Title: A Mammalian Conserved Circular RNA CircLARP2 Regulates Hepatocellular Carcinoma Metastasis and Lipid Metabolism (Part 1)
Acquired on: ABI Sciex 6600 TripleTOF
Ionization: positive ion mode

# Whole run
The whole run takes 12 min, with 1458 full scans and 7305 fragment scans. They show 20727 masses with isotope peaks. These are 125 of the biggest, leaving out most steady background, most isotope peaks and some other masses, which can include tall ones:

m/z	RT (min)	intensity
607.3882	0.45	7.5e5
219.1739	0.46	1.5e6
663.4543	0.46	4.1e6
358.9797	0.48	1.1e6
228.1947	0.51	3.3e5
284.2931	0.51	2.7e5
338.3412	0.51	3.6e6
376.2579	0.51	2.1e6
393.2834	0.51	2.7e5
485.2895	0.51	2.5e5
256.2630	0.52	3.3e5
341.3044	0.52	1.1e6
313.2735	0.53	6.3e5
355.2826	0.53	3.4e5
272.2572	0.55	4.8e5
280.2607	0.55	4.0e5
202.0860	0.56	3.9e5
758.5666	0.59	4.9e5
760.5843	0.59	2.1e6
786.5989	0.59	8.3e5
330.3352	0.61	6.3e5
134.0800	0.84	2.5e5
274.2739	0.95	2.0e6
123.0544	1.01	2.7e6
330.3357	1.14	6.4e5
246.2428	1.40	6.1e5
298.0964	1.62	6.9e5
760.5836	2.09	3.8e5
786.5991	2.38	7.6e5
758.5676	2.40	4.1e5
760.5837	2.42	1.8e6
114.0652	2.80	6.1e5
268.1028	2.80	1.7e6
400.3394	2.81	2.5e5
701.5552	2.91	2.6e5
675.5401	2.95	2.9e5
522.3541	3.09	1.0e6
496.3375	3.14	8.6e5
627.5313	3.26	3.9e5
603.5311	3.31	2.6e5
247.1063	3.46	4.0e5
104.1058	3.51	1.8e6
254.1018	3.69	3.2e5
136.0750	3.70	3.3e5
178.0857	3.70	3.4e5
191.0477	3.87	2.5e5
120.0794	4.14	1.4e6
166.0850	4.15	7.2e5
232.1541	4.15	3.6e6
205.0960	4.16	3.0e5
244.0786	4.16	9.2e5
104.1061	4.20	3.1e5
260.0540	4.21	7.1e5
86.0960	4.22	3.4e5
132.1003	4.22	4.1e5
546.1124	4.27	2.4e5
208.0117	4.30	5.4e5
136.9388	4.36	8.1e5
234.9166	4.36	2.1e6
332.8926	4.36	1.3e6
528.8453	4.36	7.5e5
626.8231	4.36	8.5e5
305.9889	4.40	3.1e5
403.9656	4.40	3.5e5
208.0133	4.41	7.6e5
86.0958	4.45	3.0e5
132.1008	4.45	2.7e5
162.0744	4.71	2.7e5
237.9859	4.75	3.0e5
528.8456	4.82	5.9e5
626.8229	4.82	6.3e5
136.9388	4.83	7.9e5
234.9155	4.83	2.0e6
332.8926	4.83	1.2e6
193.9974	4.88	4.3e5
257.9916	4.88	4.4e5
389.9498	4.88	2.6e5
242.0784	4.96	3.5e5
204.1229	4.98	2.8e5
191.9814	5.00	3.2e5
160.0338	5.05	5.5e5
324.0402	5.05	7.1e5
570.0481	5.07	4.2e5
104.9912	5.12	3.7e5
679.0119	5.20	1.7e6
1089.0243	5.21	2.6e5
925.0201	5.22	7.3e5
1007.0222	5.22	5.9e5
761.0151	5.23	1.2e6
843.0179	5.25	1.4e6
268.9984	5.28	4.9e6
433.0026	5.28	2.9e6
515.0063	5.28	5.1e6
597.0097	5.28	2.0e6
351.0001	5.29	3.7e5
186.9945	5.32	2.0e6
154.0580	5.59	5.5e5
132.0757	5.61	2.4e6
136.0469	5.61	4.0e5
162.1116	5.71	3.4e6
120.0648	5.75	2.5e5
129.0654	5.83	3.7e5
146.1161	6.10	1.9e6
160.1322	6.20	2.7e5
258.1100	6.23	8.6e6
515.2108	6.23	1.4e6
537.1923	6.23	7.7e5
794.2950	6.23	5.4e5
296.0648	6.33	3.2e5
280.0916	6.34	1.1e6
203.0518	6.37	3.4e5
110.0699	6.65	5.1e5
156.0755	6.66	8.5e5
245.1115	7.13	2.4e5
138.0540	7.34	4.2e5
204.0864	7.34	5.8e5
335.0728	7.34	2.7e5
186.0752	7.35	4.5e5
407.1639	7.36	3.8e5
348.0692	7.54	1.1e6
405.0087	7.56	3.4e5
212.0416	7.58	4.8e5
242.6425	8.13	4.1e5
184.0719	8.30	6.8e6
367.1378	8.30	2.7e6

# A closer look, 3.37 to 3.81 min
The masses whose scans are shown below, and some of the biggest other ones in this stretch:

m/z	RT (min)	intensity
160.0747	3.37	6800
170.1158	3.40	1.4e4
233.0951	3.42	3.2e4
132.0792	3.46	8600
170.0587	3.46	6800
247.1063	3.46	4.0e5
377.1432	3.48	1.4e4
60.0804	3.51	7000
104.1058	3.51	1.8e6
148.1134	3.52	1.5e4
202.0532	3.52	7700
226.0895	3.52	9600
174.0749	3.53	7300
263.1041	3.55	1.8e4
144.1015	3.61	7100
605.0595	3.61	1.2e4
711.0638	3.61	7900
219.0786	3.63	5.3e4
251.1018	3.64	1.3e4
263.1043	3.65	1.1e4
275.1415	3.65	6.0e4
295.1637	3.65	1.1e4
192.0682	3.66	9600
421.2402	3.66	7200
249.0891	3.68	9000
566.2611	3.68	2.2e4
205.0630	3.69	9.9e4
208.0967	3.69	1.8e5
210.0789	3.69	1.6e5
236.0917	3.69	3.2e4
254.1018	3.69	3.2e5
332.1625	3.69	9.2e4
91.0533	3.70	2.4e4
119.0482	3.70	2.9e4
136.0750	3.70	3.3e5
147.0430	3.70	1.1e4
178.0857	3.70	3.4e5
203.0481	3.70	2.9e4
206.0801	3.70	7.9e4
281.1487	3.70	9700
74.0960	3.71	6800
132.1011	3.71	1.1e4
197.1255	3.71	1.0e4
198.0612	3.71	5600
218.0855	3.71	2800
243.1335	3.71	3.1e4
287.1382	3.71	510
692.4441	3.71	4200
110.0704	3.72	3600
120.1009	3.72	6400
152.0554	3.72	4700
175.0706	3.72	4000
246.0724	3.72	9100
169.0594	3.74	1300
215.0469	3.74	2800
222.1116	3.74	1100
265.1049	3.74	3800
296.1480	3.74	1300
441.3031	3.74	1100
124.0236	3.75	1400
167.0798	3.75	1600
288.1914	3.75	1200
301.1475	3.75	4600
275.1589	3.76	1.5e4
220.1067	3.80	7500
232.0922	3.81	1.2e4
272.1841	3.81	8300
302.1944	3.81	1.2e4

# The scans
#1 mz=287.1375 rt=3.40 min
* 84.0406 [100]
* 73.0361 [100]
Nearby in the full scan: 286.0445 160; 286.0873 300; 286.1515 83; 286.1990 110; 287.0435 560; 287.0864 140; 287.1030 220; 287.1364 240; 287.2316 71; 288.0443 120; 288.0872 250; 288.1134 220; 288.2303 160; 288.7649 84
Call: Composition C14H20N2NaO3+; not identified further. This ion alone may not settle the call. The spectrum may be mixed.
Annotated peaks: 84.0406: C2H7NNaO+

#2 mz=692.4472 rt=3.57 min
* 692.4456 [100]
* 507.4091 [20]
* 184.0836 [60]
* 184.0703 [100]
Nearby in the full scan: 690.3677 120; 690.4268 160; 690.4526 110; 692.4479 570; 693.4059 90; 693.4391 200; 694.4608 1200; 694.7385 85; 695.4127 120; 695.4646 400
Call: Ion formula probably C35H67NO10P+. This scan alone may not settle the call.

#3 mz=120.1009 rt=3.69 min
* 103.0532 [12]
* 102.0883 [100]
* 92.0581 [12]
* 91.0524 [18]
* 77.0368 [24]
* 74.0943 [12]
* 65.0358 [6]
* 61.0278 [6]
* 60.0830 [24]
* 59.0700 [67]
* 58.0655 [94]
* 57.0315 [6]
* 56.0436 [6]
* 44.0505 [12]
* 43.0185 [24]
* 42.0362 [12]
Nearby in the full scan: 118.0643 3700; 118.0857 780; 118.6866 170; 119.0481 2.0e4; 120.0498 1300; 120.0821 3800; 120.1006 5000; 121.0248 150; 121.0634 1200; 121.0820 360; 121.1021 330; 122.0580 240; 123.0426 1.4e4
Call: Composition C5H14NO2+; not identified further. This scan alone may not settle the call. The spectrum may be mixed.

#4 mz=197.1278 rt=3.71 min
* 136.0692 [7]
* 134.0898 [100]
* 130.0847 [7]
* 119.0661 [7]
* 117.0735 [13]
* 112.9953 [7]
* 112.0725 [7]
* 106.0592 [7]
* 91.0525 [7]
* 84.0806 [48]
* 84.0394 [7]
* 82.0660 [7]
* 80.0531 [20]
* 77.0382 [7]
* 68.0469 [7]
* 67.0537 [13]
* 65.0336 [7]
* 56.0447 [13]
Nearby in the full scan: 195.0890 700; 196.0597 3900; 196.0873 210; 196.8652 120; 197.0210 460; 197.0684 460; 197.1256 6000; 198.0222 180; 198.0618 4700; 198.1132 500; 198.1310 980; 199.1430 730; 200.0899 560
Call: Composition C10H17N2O2+; not identified further. This scan alone may not settle the call. Much of the strong signal is not assigned to this ion.

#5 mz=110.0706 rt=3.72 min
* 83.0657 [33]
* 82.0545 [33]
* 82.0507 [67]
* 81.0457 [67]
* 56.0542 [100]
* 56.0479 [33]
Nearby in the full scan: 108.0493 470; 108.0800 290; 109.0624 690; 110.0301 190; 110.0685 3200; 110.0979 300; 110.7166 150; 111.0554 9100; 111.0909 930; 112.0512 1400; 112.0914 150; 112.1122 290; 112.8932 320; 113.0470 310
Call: Composition C5H8N3+; not identified further. This scan alone may not settle the call. Much of the strong signal is not assigned to this ion.

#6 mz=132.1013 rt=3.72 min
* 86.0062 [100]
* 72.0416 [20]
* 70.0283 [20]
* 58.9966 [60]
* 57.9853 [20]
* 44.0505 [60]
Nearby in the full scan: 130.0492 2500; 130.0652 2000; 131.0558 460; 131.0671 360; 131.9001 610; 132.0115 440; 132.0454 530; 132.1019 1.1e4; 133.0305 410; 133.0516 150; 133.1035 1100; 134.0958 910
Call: Composition C6H14NO2+; not identified further. This scan alone may not settle the call. Much of the strong signal is not assigned to this ion.

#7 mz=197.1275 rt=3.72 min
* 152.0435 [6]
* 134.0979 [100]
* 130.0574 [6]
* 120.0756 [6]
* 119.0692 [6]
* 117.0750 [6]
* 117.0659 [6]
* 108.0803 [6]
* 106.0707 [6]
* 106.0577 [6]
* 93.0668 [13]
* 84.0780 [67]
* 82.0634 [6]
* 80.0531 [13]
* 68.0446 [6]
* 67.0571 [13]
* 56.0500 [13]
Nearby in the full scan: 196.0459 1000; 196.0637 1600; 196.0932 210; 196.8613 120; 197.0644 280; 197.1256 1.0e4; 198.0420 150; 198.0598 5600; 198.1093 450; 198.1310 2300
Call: Composition C10H17N2O2+; not identified further. This scan alone may not settle the call.

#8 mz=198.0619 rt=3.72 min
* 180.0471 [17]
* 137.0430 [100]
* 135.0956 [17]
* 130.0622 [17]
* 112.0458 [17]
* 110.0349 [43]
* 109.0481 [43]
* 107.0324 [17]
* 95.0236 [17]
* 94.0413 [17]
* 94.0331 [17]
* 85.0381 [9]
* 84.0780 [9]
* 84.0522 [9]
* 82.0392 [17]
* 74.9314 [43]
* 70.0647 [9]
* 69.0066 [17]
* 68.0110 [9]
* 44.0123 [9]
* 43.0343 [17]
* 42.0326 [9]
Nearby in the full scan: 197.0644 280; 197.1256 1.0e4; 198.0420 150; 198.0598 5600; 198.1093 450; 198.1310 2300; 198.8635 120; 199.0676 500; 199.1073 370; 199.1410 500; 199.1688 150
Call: Ion formula probably C6H8N5O3+. The call may need more than this one scan. Much of the strong signal is not assigned to this ion.

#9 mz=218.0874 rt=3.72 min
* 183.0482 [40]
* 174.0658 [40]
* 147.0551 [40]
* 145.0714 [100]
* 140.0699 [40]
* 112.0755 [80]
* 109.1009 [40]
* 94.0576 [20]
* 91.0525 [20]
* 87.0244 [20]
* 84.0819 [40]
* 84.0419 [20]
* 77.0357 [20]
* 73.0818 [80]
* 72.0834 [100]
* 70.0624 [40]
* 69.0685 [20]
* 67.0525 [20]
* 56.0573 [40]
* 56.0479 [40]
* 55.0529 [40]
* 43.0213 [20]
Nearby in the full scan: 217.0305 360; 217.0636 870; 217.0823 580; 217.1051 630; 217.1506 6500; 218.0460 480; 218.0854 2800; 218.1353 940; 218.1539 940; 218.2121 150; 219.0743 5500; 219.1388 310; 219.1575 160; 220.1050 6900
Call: Low-mass fragments fit 84.0819 C5H10N+, 69.0685 C5H9+, 55.0529 C4H7+. Often a marker: 84.0819 (lysine or pipecolate immonium); isomers are possible. Formula: undetermined. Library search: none.

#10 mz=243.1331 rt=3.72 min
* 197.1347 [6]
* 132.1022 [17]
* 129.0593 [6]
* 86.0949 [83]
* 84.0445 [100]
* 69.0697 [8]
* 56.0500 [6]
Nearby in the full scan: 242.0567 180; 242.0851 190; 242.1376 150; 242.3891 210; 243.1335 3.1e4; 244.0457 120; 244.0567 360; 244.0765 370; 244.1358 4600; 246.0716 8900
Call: Composition C11H19N2O4+; not identified further. Likely class: Carboxylic acids and derivatives.
Annotated peaks: 132.1022: C6H14NO2+ (loss of C5H5NO2); 86.0949: C5H12N+ (loss of C6H7NO4); 84.0445: C4H6NO+ (loss of C7H13NO3); 69.0697: C5H9+ (loss of C6H10N2O4); 56.0500: C3H6N+ (loss of C8H13NO4)

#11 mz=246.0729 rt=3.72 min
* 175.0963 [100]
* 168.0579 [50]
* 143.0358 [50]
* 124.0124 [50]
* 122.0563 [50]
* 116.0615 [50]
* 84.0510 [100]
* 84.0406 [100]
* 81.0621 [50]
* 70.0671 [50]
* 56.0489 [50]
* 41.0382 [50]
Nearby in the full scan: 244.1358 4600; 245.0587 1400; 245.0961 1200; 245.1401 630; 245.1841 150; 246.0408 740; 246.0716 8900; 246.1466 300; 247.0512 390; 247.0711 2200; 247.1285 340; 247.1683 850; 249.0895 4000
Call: Composition C11H13NNaO4+; not identified further. This ion alone may not settle the call.
Annotated peaks: 122.0563: C5H9NNaO+ (loss of C6H4O3); 84.0406: C2H7NNaO+ (loss of C9H6O3); 56.0489: C3H6N+ (loss of C8H7NaO4); 41.0382: C3H5+

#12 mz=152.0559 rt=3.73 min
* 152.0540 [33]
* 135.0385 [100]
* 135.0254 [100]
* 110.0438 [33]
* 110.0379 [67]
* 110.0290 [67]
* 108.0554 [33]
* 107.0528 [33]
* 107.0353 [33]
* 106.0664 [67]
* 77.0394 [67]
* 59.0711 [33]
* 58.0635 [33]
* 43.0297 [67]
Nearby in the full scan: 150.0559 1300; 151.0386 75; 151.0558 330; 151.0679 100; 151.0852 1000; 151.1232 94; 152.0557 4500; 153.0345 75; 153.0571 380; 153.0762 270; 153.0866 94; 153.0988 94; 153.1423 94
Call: Ion formula probably C5H6N5O+. Much of the strong signal is not assigned to this ion.

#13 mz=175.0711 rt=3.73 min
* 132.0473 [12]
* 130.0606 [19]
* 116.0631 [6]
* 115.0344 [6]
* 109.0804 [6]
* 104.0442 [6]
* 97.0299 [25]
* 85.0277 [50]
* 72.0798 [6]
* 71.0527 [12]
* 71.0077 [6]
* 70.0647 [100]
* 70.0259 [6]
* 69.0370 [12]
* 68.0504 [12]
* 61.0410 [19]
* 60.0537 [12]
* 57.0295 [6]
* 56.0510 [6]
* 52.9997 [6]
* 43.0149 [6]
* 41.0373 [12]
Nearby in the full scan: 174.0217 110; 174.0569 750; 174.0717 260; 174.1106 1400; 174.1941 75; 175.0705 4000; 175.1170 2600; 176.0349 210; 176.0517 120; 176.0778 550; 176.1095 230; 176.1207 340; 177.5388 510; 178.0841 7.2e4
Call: Ion formula probably C6H11N2O4+. The call may need more than this one scan.
Chance of each structure for C6H10N2O4 [M+H]+: NC1=NC2OCC(O)C(O)C2O1, p=0.07; NC1=NC2OC(CO)C(O)C2O1, p=0.06; NC1=NC2OCC(O)(CO)C2O1, p=0.06; something else, p=0.81
Annotated peaks: 85.0277: C4H5O2+ (loss of C2H6N2O2); 72.0798: C4H10N+ (loss of C2HNO4); 70.0647: C4H8N+ (loss of C2H3NO4); 68.0504: C4H6N+ (loss of C2H5NO4); 41.0373: C3H5+ (loss of C3H6N2O4)

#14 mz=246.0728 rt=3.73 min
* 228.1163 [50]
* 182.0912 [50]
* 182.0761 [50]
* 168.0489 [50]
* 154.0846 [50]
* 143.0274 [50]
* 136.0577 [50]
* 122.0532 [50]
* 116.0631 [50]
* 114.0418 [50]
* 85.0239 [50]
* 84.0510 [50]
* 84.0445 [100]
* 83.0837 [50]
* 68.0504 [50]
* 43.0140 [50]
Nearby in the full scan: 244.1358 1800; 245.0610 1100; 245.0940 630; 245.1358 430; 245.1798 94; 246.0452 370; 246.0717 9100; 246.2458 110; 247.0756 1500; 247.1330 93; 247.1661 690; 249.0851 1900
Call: Composition C11H13NNaO4+; not identified further. This ion alone may not settle the call. Much of the strong signal is not assigned to this ion.

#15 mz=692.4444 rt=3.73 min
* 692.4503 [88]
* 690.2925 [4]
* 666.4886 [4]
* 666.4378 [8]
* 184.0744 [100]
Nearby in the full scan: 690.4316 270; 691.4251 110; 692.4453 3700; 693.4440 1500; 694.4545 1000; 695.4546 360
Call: Ion formula probably C35H67NO10P+.
Annotated peaks: 692.4503: C35H67NO10P+ precursor; 666.4378: C33H65NO10P+ (loss of C2H2)

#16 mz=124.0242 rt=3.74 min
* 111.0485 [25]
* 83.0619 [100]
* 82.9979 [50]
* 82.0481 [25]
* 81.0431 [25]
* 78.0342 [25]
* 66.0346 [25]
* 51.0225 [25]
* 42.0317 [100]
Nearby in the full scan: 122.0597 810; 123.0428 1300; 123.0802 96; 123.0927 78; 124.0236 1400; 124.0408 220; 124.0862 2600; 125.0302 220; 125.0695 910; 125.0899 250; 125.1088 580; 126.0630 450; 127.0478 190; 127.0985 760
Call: Low-mass fragments fit 66.0346 C4H4N+. Formula: undetermined. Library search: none. The spectrum may be mixed.

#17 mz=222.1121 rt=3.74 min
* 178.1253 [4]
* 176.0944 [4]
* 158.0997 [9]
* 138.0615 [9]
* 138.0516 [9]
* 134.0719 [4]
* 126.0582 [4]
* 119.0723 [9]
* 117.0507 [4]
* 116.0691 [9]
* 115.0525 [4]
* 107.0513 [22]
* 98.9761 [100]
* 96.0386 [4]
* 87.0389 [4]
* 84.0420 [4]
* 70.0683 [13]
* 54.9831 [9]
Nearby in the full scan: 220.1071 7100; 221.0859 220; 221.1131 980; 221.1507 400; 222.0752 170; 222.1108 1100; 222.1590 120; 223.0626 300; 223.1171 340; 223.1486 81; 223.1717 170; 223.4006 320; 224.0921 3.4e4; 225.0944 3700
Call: Ion formula probably C12H16NO3+. The call may need more than this one scan. Much of the strong signal is not assigned to this ion.

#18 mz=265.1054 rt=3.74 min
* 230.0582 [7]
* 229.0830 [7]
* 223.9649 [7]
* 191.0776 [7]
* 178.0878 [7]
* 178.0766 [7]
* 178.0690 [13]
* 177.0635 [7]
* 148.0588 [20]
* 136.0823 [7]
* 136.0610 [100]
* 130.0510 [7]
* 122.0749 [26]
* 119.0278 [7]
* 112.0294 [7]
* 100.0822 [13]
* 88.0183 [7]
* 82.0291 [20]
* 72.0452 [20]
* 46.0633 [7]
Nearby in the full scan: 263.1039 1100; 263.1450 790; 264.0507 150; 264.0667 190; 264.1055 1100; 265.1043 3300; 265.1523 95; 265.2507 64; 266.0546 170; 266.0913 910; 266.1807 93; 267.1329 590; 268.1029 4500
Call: Low-mass fragments fit 82.0291 C4H4NO+, 72.0452 C3H6NO+. Formula: undetermined. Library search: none.

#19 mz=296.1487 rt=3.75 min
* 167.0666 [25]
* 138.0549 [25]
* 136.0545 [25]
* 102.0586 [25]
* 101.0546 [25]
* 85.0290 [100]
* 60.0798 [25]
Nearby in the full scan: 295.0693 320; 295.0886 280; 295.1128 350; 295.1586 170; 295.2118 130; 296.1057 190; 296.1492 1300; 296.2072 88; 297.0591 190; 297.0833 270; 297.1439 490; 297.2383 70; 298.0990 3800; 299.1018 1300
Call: Low-mass fragments fit 85.0290 C4H5O2+, 60.0798 C3H10N+. Often a marker: 85.0290 (the acylcarnitine marker); isomers are possible. Formula: undetermined. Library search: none.

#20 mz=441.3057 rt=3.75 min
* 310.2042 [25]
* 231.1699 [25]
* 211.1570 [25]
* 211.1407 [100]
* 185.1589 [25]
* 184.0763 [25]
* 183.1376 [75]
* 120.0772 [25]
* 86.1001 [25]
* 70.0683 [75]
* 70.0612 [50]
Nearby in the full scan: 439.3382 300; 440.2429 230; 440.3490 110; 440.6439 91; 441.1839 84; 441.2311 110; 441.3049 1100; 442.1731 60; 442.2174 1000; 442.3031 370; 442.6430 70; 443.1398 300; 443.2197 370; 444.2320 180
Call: Ion formula probably C22H41N4O5+. The call may need more than this one scan.
Annotated peaks: 231.1699: C11H23N2O3+; 211.1407: C6H19N4O4+; 184.0763: C12H10NO+; 183.1376: C11H19O2+; 120.0772: C3H10N3O2+

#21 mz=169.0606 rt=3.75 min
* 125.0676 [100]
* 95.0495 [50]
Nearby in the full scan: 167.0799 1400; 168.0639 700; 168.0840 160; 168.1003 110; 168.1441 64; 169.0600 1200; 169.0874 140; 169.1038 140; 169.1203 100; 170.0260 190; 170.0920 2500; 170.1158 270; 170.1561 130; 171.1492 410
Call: Composition C7H9N2O3+; not identified further. This scan alone may not settle the call.

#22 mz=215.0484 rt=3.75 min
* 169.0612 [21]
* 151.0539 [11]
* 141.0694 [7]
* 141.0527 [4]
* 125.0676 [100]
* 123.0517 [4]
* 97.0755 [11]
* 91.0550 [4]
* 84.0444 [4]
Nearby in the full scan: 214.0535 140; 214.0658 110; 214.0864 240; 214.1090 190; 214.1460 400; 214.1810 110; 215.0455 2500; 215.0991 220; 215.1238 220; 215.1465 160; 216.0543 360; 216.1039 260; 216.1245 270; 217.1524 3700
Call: Ion formula probably C8H11N2O3S+. This ion alone may not settle the call. Much of the strong signal is not assigned to this ion.

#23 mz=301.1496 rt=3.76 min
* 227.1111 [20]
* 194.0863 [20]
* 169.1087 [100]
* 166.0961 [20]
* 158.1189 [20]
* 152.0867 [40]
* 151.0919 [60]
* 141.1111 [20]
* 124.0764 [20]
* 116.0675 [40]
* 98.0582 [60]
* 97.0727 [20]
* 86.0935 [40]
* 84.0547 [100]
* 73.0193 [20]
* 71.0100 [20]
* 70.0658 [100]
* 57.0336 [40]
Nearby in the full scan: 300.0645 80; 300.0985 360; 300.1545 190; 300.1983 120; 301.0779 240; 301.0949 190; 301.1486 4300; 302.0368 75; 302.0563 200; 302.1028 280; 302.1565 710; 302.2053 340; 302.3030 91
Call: Neutral losses: C5H8O4 to 169.1087. Low-mass fragments fit 124.0764 C7H10NO+, 70.0658 C4H8N+, 57.0336 C3H5O+. Often a marker: 70.0658 (proline immonium); isomers are possible. Formula: undetermined. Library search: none.

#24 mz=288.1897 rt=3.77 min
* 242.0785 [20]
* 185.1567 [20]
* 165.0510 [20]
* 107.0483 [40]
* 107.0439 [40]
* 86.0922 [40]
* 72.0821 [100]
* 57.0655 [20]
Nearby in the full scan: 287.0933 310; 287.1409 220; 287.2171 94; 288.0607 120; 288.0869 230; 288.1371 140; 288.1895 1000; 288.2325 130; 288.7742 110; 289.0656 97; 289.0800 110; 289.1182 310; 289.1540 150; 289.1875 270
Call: Ion C13H26N3O4+, likely [M+H]+ of C13H25N3O4; structure open. This scan alone may not settle the call.
Chance of each structure for C13H25N3O4 [M+H]+: Val-Val-Ala, CC(NC(=O)C(NC(=O)C(N)C(C)C)C(C)C)C(=O)O, p=0.22; Val-Ala-Val, CC(NC(=O)C(N)C(C)C)C(=O)NC(C(=O)O)C(C)C, p=0.05; something else, p=0.73
Annotated peaks: 107.0483: C7H7O+; 107.0439: C2H7N2O3+ (loss of C11H19NO); 72.0821: C4H10N+

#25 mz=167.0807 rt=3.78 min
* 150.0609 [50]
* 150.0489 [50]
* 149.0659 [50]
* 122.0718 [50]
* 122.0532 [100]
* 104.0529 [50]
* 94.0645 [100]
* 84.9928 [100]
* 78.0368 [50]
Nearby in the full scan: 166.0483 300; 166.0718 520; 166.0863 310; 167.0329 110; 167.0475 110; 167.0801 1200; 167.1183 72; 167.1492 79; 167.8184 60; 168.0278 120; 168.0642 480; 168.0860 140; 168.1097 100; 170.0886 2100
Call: Composition C8H11N2O2+; not identified further. This ion alone may not settle the call. Much of the strong signal is not assigned to this ion.

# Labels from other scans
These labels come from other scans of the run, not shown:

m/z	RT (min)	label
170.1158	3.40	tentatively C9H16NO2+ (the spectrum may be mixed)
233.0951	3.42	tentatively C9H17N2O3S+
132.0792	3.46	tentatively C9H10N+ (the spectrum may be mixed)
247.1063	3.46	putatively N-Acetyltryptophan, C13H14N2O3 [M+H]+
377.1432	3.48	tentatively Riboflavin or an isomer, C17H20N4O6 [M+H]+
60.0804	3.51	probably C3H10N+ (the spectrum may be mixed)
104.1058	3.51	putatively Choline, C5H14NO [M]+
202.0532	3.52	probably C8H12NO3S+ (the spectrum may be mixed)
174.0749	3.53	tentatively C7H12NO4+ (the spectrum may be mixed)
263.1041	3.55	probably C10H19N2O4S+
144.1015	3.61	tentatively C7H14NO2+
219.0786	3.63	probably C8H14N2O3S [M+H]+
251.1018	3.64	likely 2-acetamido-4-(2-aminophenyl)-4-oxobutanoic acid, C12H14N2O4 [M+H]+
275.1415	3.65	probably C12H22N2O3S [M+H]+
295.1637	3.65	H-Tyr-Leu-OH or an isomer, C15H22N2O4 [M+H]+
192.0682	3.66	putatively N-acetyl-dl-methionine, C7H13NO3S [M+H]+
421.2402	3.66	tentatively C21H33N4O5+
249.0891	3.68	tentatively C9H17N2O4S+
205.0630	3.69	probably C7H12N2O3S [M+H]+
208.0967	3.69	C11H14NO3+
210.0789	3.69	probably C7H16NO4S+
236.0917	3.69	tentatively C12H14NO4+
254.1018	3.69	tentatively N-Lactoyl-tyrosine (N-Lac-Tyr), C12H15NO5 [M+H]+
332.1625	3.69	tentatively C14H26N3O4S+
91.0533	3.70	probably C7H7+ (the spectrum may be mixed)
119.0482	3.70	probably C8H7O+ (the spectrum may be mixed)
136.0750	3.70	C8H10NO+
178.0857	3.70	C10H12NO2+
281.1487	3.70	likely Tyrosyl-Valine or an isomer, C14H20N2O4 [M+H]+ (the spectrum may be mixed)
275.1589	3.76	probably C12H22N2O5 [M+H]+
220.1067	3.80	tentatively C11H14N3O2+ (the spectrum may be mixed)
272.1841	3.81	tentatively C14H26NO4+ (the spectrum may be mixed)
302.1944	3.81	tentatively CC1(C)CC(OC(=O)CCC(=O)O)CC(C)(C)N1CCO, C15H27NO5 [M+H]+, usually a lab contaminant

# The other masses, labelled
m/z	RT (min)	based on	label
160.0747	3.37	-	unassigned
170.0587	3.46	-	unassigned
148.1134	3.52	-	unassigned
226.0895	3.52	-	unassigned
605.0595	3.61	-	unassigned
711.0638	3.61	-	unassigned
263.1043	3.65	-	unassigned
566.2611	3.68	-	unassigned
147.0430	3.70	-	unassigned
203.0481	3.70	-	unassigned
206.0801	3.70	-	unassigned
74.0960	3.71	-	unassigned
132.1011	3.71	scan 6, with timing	C6H14NO2+, probably an in-source fragment of the molecule that gives 243.1335 (C11H19N2O4+)
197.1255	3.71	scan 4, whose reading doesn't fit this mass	unassigned
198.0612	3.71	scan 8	tentatively C6H8N5O3+ (the spectrum may be mixed)
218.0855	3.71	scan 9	unassigned
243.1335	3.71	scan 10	C11H19N2O4+
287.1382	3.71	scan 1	probably C14H20N2NaO3+ (the spectrum may be mixed)
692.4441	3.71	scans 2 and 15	tentatively C35H67NO10P+
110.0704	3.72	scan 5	probably C5H8N3+ (the spectrum may be mixed)
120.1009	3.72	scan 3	probably C5H14NO2+ (the spectrum may be mixed)
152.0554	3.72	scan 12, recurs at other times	tentatively C5H6N5O+ (the spectrum may be mixed) (perhaps background, or a peak's tail)
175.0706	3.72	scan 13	tentatively C6H11N2O4+
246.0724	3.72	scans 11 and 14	probably C11H13NNaO4+
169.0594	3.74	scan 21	probably C7H9N2O3+
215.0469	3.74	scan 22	tentatively C8H11N2O3S+ (the spectrum may be mixed)
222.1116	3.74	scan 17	tentatively C12H16NO3+ (the spectrum may be mixed)
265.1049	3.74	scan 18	unassigned
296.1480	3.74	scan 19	unassigned
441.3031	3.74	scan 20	tentatively C22H41N4O5+
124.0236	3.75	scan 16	unassigned
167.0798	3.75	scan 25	probably C8H11N2O2+ (the spectrum may be mixed)
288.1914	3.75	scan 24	probably C13H25N3O4 [M+H]+
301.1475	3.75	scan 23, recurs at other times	unassigned (perhaps background, or a peak's tail)
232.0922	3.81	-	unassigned